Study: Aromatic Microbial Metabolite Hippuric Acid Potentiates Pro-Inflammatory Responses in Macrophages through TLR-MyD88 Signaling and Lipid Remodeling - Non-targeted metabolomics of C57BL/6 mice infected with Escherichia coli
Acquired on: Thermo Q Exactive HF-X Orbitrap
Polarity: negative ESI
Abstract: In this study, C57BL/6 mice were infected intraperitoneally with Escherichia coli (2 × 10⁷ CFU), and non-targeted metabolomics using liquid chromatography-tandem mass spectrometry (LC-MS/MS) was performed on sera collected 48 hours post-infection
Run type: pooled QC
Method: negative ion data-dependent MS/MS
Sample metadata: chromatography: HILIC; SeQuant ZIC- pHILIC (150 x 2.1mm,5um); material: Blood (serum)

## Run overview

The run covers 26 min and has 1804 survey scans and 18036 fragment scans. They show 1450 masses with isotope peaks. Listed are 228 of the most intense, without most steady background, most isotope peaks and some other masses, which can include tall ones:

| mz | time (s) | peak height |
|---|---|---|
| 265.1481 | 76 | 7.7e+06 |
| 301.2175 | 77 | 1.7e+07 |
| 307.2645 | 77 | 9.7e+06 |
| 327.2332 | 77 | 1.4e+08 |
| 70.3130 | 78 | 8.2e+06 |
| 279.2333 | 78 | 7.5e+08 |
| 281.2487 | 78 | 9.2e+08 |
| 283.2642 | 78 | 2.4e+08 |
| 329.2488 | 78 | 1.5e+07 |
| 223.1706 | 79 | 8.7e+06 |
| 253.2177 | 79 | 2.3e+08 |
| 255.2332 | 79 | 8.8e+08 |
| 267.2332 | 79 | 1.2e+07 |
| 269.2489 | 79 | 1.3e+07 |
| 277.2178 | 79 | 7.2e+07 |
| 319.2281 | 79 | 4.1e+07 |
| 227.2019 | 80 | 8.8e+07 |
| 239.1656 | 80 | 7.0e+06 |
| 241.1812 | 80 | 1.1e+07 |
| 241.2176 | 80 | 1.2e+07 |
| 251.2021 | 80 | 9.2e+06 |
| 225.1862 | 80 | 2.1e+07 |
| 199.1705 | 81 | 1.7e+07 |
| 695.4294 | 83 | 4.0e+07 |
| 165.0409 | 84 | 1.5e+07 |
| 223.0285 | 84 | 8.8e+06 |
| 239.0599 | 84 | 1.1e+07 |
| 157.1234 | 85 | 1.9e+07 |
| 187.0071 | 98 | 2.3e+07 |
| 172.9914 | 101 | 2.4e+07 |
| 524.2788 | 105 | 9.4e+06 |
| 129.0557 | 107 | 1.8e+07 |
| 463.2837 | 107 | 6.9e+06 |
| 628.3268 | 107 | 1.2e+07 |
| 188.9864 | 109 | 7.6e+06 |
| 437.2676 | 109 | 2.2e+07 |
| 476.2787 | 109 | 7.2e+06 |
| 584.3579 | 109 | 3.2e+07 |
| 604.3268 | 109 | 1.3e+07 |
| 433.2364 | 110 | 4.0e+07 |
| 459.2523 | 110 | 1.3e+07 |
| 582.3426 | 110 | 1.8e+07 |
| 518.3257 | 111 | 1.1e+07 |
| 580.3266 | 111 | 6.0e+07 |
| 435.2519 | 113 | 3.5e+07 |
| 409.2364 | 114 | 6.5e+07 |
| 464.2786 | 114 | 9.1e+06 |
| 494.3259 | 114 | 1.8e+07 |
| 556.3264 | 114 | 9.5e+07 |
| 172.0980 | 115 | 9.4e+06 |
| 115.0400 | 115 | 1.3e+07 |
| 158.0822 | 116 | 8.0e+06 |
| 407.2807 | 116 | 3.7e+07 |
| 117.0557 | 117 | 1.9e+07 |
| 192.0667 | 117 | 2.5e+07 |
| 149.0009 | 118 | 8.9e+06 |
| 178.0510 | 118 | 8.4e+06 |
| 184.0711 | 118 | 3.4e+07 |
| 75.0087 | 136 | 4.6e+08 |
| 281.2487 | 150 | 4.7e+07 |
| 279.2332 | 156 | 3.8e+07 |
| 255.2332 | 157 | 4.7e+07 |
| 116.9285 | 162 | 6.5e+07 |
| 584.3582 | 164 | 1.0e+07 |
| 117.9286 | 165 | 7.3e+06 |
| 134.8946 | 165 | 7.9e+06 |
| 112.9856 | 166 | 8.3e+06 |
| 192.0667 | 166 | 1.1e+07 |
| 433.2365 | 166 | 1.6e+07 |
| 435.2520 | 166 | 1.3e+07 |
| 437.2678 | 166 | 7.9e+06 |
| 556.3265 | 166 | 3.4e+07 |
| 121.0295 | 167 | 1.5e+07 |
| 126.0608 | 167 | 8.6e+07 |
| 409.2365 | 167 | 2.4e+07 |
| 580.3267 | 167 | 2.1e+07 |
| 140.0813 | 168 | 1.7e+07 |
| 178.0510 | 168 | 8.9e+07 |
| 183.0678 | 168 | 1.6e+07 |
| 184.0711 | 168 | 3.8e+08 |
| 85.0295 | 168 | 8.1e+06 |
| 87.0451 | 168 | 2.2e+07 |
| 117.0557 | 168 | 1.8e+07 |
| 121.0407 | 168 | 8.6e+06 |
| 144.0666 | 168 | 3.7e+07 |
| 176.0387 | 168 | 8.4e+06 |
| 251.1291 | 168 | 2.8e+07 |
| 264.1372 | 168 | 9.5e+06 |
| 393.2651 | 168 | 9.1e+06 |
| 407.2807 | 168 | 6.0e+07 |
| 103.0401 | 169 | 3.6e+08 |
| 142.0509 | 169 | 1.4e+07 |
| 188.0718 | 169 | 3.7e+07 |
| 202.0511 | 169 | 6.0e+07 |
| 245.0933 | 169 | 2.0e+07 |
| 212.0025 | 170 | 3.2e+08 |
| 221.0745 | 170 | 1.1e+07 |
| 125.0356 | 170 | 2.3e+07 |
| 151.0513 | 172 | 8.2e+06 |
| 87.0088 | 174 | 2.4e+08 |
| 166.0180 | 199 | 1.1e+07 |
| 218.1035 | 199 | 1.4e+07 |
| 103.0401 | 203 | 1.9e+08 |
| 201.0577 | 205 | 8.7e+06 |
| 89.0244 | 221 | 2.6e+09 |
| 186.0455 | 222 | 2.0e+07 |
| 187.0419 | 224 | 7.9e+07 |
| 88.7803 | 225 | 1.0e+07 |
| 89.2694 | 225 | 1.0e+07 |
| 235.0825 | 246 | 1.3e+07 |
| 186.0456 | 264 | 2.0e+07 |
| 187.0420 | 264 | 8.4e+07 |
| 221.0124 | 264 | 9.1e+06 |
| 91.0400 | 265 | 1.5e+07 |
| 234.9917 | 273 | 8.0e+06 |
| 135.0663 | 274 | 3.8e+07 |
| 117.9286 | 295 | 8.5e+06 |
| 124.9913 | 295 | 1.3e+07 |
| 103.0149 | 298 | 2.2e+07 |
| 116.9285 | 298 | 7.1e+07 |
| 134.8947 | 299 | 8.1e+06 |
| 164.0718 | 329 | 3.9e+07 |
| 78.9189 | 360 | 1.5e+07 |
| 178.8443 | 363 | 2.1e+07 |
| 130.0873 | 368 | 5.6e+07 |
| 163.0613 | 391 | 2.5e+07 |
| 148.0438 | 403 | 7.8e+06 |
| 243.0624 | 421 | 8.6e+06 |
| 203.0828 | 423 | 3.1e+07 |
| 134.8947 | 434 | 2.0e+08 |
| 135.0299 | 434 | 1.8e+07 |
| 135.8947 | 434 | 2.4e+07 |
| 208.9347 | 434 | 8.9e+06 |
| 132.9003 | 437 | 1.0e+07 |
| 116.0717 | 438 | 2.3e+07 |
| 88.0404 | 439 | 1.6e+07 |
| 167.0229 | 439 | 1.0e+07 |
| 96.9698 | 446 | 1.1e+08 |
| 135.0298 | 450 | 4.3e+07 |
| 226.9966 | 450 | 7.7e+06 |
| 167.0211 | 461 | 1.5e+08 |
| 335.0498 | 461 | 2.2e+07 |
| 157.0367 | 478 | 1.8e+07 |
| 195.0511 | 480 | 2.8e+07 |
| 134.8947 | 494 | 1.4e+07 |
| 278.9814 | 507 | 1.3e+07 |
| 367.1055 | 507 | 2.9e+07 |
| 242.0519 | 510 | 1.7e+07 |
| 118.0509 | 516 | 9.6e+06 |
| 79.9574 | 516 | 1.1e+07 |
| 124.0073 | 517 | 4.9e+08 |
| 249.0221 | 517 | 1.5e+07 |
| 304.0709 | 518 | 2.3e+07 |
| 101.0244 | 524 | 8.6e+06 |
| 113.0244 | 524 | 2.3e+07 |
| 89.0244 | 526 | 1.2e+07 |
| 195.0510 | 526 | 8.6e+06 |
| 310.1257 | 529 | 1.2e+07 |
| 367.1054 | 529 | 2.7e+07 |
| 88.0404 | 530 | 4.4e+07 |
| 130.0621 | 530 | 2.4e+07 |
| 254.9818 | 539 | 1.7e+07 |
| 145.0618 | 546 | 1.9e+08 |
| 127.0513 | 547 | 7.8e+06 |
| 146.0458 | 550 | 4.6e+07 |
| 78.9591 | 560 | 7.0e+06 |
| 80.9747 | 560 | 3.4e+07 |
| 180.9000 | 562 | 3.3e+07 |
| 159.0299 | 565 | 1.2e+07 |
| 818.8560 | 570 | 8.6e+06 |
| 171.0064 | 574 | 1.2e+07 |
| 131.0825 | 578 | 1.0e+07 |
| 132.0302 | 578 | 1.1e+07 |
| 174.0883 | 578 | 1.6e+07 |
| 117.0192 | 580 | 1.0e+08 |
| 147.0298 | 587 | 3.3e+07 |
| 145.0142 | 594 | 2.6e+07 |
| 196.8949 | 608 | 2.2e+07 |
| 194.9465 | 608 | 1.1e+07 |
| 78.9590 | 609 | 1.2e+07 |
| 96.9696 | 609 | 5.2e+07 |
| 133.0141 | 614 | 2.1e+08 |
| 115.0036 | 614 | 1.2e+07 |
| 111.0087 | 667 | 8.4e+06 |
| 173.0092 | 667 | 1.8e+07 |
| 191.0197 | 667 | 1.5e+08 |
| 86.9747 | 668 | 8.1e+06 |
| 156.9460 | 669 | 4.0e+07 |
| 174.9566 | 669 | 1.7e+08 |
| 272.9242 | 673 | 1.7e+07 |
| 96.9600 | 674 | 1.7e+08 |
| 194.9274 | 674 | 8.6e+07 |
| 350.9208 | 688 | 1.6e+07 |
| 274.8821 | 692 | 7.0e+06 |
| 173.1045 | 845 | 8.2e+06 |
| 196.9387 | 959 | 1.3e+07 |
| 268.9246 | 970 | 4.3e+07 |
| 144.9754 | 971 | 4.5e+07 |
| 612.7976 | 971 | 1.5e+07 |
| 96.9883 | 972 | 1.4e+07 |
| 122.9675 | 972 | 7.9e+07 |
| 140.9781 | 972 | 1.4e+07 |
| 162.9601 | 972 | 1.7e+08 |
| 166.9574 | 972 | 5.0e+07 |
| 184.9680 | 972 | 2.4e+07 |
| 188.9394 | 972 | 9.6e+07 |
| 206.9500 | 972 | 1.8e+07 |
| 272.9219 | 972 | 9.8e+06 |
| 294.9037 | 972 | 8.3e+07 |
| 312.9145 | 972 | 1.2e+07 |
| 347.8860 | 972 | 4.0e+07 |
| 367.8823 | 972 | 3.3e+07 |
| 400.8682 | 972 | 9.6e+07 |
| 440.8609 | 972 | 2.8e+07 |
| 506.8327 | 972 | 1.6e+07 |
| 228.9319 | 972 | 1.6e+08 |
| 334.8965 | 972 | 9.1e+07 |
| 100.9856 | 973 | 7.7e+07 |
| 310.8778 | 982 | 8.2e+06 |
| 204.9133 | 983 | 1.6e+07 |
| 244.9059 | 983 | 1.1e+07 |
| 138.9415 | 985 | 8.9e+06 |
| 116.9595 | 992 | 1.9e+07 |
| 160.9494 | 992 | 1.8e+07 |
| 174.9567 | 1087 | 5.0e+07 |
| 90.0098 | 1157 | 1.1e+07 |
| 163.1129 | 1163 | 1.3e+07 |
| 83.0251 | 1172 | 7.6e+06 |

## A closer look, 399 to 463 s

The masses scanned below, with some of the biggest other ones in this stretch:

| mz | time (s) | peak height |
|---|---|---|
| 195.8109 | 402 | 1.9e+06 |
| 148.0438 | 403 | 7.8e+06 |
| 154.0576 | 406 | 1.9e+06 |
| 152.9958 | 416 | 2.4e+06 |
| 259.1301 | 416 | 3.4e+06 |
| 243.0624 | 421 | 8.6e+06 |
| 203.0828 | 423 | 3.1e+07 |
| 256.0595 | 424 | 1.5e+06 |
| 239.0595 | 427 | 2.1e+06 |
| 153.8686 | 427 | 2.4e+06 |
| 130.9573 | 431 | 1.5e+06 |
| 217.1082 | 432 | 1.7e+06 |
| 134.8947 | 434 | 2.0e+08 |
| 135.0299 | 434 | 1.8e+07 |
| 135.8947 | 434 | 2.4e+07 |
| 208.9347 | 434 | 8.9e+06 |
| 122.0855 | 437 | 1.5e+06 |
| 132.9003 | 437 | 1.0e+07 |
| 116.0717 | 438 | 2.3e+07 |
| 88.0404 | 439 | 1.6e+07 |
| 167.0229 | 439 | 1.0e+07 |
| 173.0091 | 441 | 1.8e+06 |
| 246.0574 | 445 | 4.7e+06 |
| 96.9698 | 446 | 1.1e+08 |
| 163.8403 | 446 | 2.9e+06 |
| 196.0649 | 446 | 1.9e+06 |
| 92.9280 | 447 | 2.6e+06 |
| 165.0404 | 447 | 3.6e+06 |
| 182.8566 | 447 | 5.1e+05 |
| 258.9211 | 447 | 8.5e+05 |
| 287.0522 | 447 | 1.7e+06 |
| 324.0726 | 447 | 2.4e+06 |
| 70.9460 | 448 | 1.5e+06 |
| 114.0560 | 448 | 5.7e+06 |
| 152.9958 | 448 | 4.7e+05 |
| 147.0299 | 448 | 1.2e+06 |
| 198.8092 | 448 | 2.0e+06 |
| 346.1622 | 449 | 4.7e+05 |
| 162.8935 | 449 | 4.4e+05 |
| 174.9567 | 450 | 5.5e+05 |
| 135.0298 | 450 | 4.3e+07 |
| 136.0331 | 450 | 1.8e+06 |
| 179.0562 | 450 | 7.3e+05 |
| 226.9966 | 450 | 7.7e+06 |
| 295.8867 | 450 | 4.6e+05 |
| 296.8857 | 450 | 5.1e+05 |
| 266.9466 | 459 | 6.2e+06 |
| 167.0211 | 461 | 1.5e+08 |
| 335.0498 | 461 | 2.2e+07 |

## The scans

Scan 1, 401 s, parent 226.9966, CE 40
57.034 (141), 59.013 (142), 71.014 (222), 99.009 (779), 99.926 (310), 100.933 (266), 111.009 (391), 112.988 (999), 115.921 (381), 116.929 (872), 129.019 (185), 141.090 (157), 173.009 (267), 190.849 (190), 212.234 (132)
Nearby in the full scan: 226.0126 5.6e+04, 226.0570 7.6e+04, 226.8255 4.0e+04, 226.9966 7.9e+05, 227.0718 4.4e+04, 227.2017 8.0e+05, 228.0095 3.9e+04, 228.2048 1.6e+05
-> Likely formula C6H9ClO7 ([M-H]-, ion C6H8ClO7-). This scan alone may not settle the call. The spectrum may be mixed.
Candidates, with the chance of each:
  O=C1OC(C(O)CO)C2(O)OC12O as [M+Cl]- (6%)
  5-[(1S)-1,2-dihydroxyethyl]-4-hydroperoxyoxolane-2,3-dione, O=C1OC(C(O)CO)C(OO)C1=O as [M+Cl]- (5%)
  5-[(1S)-1,2-dihydroxyethyl]-3,3-dihydroxyoxolane-2,4-dione, O=C1OC(C(O)CO)C(=O)C1(O)O as [M+Cl]- (5%)
  O=C(O)C(O)C(O)C(Cl)C(O)C(=O)O as [M-H]- (in silico) (3%)
  none of these (81%)
Peak formulas, by exact mass:
  57.034 = C3H5O-
  59.013 = C2H3O2-
  71.014 = C3H3O2-
  99.009 = C4H3O3-
  111.009 = C5H3O3-
  112.988 = C4HO4-
  129.019 = C5H5O4-
  173.009 = C6H5O6-

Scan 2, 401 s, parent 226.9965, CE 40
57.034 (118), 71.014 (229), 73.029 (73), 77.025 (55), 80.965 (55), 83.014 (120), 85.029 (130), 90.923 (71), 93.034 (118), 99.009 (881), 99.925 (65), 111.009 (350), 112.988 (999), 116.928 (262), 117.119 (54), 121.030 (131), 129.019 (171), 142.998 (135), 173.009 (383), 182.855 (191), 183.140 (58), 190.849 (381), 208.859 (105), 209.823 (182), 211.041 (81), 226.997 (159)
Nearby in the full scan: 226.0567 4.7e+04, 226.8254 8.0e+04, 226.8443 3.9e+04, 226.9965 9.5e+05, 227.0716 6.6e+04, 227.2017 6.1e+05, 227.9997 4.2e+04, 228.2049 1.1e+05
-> Likely formula C6H9ClO7 ([M-H]-, ion C6H8ClO7-).
Candidates, with the chance of each:
  O=C1OC(C(O)CO)C2(O)OC12O as [M+Cl]- (8%)
  5-[(1S)-1,2-dihydroxyethyl]-4-hydroperoxyoxolane-2,3-dione, O=C1OC(C(O)CO)C(OO)C1=O as [M+Cl]- (7%)
  5-[(1S)-1,2-dihydroxyethyl]-3,3-dihydroxyoxolane-2,4-dione, O=C1OC(C(O)CO)C(=O)C1(O)O as [M+Cl]- (6%)
  O=C(O)C(O)C(O)C(Cl)C(O)C(=O)O as [M-H]- (in silico) (4%)
  none of these (75%)
Peak formulas, by exact mass:
  57.034 = C3H5O-
  71.014 = C3H3O2-
  73.029 = C3H5O2-
  77.025 = C2H5O3-
  83.014 = C4H3O2-
  85.029 = C4H5O2-
  99.009 = C4H3O3-
  111.009 = C5H3O3-
  112.988 = C4HO4-
  129.019 = C5H5O4-
  142.998 = C5H3O5-
  173.009 = C6H5O6-
  226.997 = precursor

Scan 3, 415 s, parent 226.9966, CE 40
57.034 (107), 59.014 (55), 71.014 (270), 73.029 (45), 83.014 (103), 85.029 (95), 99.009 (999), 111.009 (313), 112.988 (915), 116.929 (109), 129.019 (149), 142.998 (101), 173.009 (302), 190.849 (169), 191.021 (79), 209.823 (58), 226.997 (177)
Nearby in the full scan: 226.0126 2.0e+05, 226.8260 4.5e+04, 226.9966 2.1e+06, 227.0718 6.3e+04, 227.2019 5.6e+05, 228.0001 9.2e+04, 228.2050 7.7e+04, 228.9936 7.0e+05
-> Likely formula C6H9ClO7 ([M-H]-, ion C6H8ClO7-).
Candidates, with the chance of each:
  O=C1OC(C(O)CO)C2(O)OC12O as [M+Cl]- (8%)
  5-[(1S)-1,2-dihydroxyethyl]-4-hydroperoxyoxolane-2,3-dione, O=C1OC(C(O)CO)C(OO)C1=O as [M+Cl]- (7%)
  5-[(1S)-1,2-dihydroxyethyl]-3,3-dihydroxyoxolane-2,4-dione, O=C1OC(C(O)CO)C(=O)C1(O)O as [M+Cl]- (6%)
  O=C(O)C(O)C(O)C(Cl)C(O)C(=O)O as [M-H]- (in silico) (4%)
  none of these (75%)
Peak formulas, by exact mass:
  57.034 = C3H5O-
  59.014 = C2H3O2-
  71.014 = C3H3O2-
  73.029 = C3H5O2-
  83.014 = C4H3O2-
  85.029 = C4H5O2-
  99.009 = C4H3O3-
  111.009 = C5H3O3-
  112.988 = C4HO4-
  129.019 = C5H5O4-
  142.998 = C5H3O5-
  173.009 = C6H5O6-
  191.021 = C6H7O7-
  226.997 = precursor

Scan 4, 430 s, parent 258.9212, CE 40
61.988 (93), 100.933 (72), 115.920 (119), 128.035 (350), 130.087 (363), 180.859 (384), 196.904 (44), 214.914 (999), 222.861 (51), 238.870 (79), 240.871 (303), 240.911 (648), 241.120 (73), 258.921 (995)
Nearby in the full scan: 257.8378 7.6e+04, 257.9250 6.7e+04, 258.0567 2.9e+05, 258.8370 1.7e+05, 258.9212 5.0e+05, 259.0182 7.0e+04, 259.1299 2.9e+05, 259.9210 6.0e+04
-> Reads as inorganic or metal-containing ion. The spectrum may be mixed.

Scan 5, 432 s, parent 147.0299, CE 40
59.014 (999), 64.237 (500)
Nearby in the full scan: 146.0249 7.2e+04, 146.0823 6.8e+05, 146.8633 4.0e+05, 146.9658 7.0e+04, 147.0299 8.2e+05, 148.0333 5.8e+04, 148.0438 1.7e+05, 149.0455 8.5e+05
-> Best ion formula, uncertain: C5H7O5-. Another ion of the same compound would help confirm this.
Peak formulas, by exact mass:
  59.014 = C2H3O2-

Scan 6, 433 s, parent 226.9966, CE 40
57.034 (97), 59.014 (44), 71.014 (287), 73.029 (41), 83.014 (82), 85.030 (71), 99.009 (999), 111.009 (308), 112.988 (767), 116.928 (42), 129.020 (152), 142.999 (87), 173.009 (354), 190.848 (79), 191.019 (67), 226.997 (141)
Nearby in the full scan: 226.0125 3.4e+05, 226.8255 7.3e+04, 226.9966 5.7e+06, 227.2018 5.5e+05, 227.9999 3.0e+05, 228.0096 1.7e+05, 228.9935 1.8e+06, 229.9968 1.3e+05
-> Likely formula C6H9ClO7 ([M-H]-, ion C6H8ClO7-).
Candidates, with the chance of each:
  O=C1OC(C(O)CO)C2(O)OC12O as [M+Cl]- (8%)
  5-[(1S)-1,2-dihydroxyethyl]-4-hydroperoxyoxolane-2,3-dione, O=C1OC(C(O)CO)C(OO)C1=O as [M+Cl]- (7%)
  5-[(1S)-1,2-dihydroxyethyl]-3,3-dihydroxyoxolane-2,4-dione, O=C1OC(C(O)CO)C(=O)C1(O)O as [M+Cl]- (6%)
  O=C(O)C(O)C(O)C(Cl)C(O)C(=O)O as [M-H]- (in silico) (4%)
  none of these (75%)
Peak formulas, by exact mass:
  57.034 = C3H5O-
  59.014 = C2H3O2-
  71.014 = C3H3O2-
  73.029 = C3H5O2-
  83.014 = C4H3O2-
  85.030 = C4H5O2-
  99.009 = C4H3O3-
  111.009 = C5H3O3-
  112.988 = C4HO4-
  129.020 = C5H5O4-
  142.999 = C5H3O5-
  173.009 = C6H5O6-
  191.019 = C6H7O7-
  226.997 = precursor

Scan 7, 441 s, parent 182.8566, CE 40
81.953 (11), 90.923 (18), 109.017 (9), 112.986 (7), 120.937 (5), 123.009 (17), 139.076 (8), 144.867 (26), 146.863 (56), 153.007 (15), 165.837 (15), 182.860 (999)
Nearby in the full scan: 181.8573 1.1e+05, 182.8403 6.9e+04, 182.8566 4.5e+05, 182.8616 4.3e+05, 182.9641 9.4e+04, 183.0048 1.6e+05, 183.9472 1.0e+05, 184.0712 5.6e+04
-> Reads as inorganic or metal-containing ion. The spectrum may be mixed.

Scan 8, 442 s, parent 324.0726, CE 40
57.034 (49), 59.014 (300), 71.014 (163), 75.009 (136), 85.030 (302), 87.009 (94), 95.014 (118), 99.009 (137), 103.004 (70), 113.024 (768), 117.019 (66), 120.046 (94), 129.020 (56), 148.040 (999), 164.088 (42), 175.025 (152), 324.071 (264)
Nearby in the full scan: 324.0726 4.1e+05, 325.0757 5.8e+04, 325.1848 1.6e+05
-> Likely formula C14H15NO8 ([M-H]-, ion C14H14NO8-). Likely class: Organooxygen compounds.
Peak formulas, by exact mass:
  57.034 = C3H5O-
  59.014 = C2H3O2-
  71.014 = C3H3O2-
  75.009 = C2H3O3-
  85.030 = C4H5O2-
  87.009 = C3H3O3-
  95.014 = C5H3O2-
  99.009 = C4H3O3-
  103.004 = C3H3O4-
  113.024 = C5H5O3-
  117.019 = C4H5O4-
  120.046 = C7H6NO-
  129.020 = C5H5O4-
  148.040 = C8H6NO2-
  175.025 = C6H7O6-
  324.071 = precursor

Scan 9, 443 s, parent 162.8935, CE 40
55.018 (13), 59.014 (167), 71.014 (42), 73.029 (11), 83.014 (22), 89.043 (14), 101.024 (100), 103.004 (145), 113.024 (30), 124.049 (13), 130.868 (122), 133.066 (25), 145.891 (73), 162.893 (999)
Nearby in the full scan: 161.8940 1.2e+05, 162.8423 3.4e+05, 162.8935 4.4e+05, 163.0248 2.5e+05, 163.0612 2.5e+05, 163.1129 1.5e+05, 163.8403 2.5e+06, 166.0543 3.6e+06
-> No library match. No confident formula. The spectrum may be mixed.

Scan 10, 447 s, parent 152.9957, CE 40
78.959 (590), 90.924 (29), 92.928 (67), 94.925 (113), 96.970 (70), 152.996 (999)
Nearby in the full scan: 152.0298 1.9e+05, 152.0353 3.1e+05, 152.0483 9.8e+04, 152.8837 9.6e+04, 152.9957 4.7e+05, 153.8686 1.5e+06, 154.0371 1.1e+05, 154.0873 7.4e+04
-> Reads as inorganic or metal-containing ion.

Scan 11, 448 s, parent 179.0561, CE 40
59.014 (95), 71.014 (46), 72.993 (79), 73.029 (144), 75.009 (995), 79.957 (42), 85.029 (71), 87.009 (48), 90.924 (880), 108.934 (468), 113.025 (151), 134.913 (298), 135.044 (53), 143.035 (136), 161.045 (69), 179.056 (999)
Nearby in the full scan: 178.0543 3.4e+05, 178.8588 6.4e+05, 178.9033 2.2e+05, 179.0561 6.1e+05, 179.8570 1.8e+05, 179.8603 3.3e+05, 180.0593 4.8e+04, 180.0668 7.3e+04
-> Likely formula C6H12O6 ([M-H]-, ion C6H11O6-). The spectrum may be mixed.

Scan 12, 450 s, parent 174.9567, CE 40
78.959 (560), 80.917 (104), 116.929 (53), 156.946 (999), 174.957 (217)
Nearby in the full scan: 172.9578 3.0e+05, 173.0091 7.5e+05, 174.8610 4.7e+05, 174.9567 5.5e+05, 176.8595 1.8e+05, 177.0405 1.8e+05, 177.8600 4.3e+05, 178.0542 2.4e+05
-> [M-H]- of CH6O6P2, probably Medronic acid, O=P(O)(O)CP(=O)(O)O. Likely class: Organic phosphonic acids and derivatives.
Candidates for CH6O6P2 [M-H]-, with the chance of each:
  Medronic acid, O=P(O)(O)CP(=O)(O)O (79%)
  [hydroxy(hydroxymethyl)phosphoryl]phosphonic acid, O=P(O)(O)P(=O)(O)CO (5%)
  none of these (16%)
Peak formulas, by exact mass:
  78.959 = O3P- metaphosphate
  156.946 = CH3O5P2-
  174.957 = precursor

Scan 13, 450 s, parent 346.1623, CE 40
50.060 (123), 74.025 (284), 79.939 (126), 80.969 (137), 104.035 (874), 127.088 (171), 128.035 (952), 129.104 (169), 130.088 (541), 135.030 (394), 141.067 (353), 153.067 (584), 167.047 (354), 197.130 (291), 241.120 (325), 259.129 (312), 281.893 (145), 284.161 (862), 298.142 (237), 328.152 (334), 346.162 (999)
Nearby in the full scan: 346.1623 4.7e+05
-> Likely formula C14H25N3O7 ([M-H]-, ion C14H24N3O7-). Likely class: Polypeptides.
Candidates for C14H25N3O7 [M-H]-, with the chance of each:
  Leu-Glu-Ser, CC(C)CC(N)C(=O)NC(CCC(=O)O)C(=O)NC(CO)C(=O)O (5%)
  Ile-Glu-Ser, CCC(C)C(N)C(=O)NC(CCC(=O)O)C(=O)NC(CO)C(=O)O (5%)
  none of these (90%)
Peak formulas, by exact mass:
  74.025 = C2H4NO2-
  104.035 = C3H6NO3-
  127.088 = C6H11N2O-
  128.035 = C5H6NO3-
  129.104 = C6H13N2O-
  130.088 = C6H12NO2-
  135.030 = C4H7O5-
  141.067 = C6H9N2O2-
  153.067 = C7H9N2O2-
  167.047 = C7H7N2O3-
  197.130 = C10H17N2O2-
  241.120 = C11H17N2O4-
  259.129 = C11H19N2O5-
  284.161 = C13H22N3O4-
  298.142 = C13H20N3O5-
  328.152 = C14H22N3O6-
  346.162 = precursor

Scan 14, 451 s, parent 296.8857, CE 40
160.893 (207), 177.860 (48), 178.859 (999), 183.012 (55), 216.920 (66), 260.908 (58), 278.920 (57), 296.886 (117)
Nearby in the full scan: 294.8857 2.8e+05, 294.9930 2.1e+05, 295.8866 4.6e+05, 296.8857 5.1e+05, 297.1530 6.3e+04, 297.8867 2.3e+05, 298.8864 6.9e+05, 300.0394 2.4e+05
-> Reads as inorganic or metal-containing ion.

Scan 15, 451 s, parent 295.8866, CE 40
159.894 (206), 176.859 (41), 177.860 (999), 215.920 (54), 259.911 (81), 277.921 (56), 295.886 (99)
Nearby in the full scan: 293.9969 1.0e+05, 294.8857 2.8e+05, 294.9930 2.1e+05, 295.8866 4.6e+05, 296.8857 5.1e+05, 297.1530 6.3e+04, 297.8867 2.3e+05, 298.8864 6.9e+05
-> Reads as inorganic or metal-containing ion.

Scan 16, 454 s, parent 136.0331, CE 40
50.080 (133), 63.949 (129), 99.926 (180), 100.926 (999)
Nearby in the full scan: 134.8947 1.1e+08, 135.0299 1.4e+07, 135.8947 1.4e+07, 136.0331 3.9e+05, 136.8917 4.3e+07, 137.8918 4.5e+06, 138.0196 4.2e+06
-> Best ion formula, uncertain: C4H7O5-. The selected precursor is its M+1 isotope peak. The spectrum may be mixed.

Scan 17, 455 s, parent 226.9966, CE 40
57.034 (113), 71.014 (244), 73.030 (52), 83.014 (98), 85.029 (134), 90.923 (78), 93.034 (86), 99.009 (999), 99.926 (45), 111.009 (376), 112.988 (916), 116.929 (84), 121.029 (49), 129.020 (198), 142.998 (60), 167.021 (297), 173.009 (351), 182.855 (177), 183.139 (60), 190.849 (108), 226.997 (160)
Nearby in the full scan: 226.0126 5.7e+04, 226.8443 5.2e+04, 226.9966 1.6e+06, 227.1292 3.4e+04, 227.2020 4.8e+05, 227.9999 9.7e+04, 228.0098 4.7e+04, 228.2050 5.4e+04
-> Likely formula C6H9ClO7 ([M-H]-, ion C6H8ClO7-).
Candidates, with the chance of each:
  O=C1OC(C(O)CO)C2(O)OC12O as [M+Cl]- (8%)
  5-[(1S)-1,2-dihydroxyethyl]-4-hydroperoxyoxolane-2,3-dione, O=C1OC(C(O)CO)C(OO)C1=O as [M+Cl]- (7%)
  5-[(1S)-1,2-dihydroxyethyl]-3,3-dihydroxyoxolane-2,4-dione, O=C1OC(C(O)CO)C(=O)C1(O)O as [M+Cl]- (6%)
  O=C(O)C(O)C(O)C(Cl)C(O)C(=O)O as [M-H]- (in silico) (4%)
  none of these (75%)
Peak formulas, by exact mass:
  57.034 = C3H5O-
  71.014 = C3H3O2-
  73.030 = C3H5O2-
  83.014 = C4H3O2-
  85.029 = C4H5O2-
  99.009 = C4H3O3-
  111.009 = C5H3O3-
  112.988 = C4HO4-
  129.020 = C5H5O4-
  142.998 = C5H3O5-
  173.009 = C6H5O6-
  226.997 = precursor

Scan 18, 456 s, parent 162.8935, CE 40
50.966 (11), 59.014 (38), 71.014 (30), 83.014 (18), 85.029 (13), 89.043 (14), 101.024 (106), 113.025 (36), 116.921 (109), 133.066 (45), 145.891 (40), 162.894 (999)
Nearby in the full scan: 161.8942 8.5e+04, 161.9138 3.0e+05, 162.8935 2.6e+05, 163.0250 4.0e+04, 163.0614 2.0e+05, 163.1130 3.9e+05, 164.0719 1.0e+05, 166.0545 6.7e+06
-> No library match. No confident formula. The spectrum may be mixed.

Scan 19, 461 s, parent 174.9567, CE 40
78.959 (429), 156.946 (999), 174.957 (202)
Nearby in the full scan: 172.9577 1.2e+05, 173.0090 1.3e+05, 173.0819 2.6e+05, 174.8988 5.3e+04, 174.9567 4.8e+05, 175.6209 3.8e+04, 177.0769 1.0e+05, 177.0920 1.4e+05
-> [M-H]- of CH6O6P2, probably Medronic acid, O=P(O)(O)CP(=O)(O)O. Likely class: Organic phosphonic acids and derivatives.
Candidates for CH6O6P2 [M-H]-, with the chance of each:
  Medronic acid, O=P(O)(O)CP(=O)(O)O (79%)
  [hydroxy(hydroxymethyl)phosphoryl]phosphonic acid, O=P(O)(O)P(=O)(O)CO (5%)
  none of these (16%)
Peak formulas, by exact mass:
  78.959 = O3P- metaphosphate
  156.946 = CH3O5P2-
  174.957 = precursor

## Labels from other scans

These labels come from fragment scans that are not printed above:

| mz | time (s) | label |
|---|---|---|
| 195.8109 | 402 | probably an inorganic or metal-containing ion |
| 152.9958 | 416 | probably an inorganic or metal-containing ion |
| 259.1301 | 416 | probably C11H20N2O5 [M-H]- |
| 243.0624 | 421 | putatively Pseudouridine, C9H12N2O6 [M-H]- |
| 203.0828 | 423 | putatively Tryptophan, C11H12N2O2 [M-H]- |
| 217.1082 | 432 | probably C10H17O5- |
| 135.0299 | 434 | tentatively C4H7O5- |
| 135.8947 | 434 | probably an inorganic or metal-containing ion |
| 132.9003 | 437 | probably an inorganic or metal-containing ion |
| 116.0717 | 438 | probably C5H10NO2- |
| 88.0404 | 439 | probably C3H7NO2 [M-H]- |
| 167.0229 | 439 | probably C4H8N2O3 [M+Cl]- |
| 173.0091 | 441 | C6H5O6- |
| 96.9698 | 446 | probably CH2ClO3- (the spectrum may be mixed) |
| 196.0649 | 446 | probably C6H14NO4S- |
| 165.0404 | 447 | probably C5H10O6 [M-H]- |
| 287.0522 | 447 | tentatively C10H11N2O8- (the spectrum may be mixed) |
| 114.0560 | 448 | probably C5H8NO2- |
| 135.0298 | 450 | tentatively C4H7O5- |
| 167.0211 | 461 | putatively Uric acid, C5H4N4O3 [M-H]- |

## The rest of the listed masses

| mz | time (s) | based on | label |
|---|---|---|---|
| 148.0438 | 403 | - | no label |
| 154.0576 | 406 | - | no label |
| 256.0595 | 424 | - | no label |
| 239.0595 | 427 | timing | probably [M+Cl]- of the molecule that gives 203.0828 (putatively Tryptophan) |
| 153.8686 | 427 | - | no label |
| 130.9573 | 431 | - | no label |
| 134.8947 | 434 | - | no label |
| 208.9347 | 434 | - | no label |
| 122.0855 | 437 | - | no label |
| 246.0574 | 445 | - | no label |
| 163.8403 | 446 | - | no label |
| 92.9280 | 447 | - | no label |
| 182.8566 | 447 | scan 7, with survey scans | probably an isotope peak of 180.8596 |
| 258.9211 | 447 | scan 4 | probably an inorganic or metal-containing ion |
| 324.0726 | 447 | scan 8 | probably C14H15NO8 [M-H]- |
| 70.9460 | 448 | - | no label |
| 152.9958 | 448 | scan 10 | probably an inorganic or metal-containing ion |
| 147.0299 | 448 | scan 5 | tentatively C5H7O5- |
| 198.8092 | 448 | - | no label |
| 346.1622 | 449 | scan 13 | probably C14H25N3O7 [M-H]- |
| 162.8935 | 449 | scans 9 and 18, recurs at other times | no label (perhaps background, or a peak's tail) |
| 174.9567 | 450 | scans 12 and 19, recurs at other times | likely Medronic acid, CH6O6P2 [M-H]- (perhaps background, or a peak's tail) |
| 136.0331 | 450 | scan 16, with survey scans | probably an isotope peak of 135.0298 |
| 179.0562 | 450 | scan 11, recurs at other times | probably C6H12O6 [M-H]- (the spectrum may be mixed) (perhaps background, or a peak's tail) |
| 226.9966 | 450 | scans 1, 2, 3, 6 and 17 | probably C6H9ClO7 [M-H]- (the spectrum may be mixed) |
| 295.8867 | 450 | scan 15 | probably an inorganic or metal-containing ion |
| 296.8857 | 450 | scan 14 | probably an inorganic or metal-containing ion |
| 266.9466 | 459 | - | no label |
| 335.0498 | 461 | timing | probably [2M-H]- of the molecule that gives 167.0211 (putatively Uric acid) |

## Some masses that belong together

- At 423 s, 2 masses probably come from one molecule, putatively Tryptophan (C11H12N2O2): 203.0828 [M-H]- and 239.0595 [M+Cl]-.
- At 461 s, 2 masses probably come from one molecule, putatively Uric acid (C5H4N4O3): 167.0211 [M-H]- and 335.0498 [2M-H]-.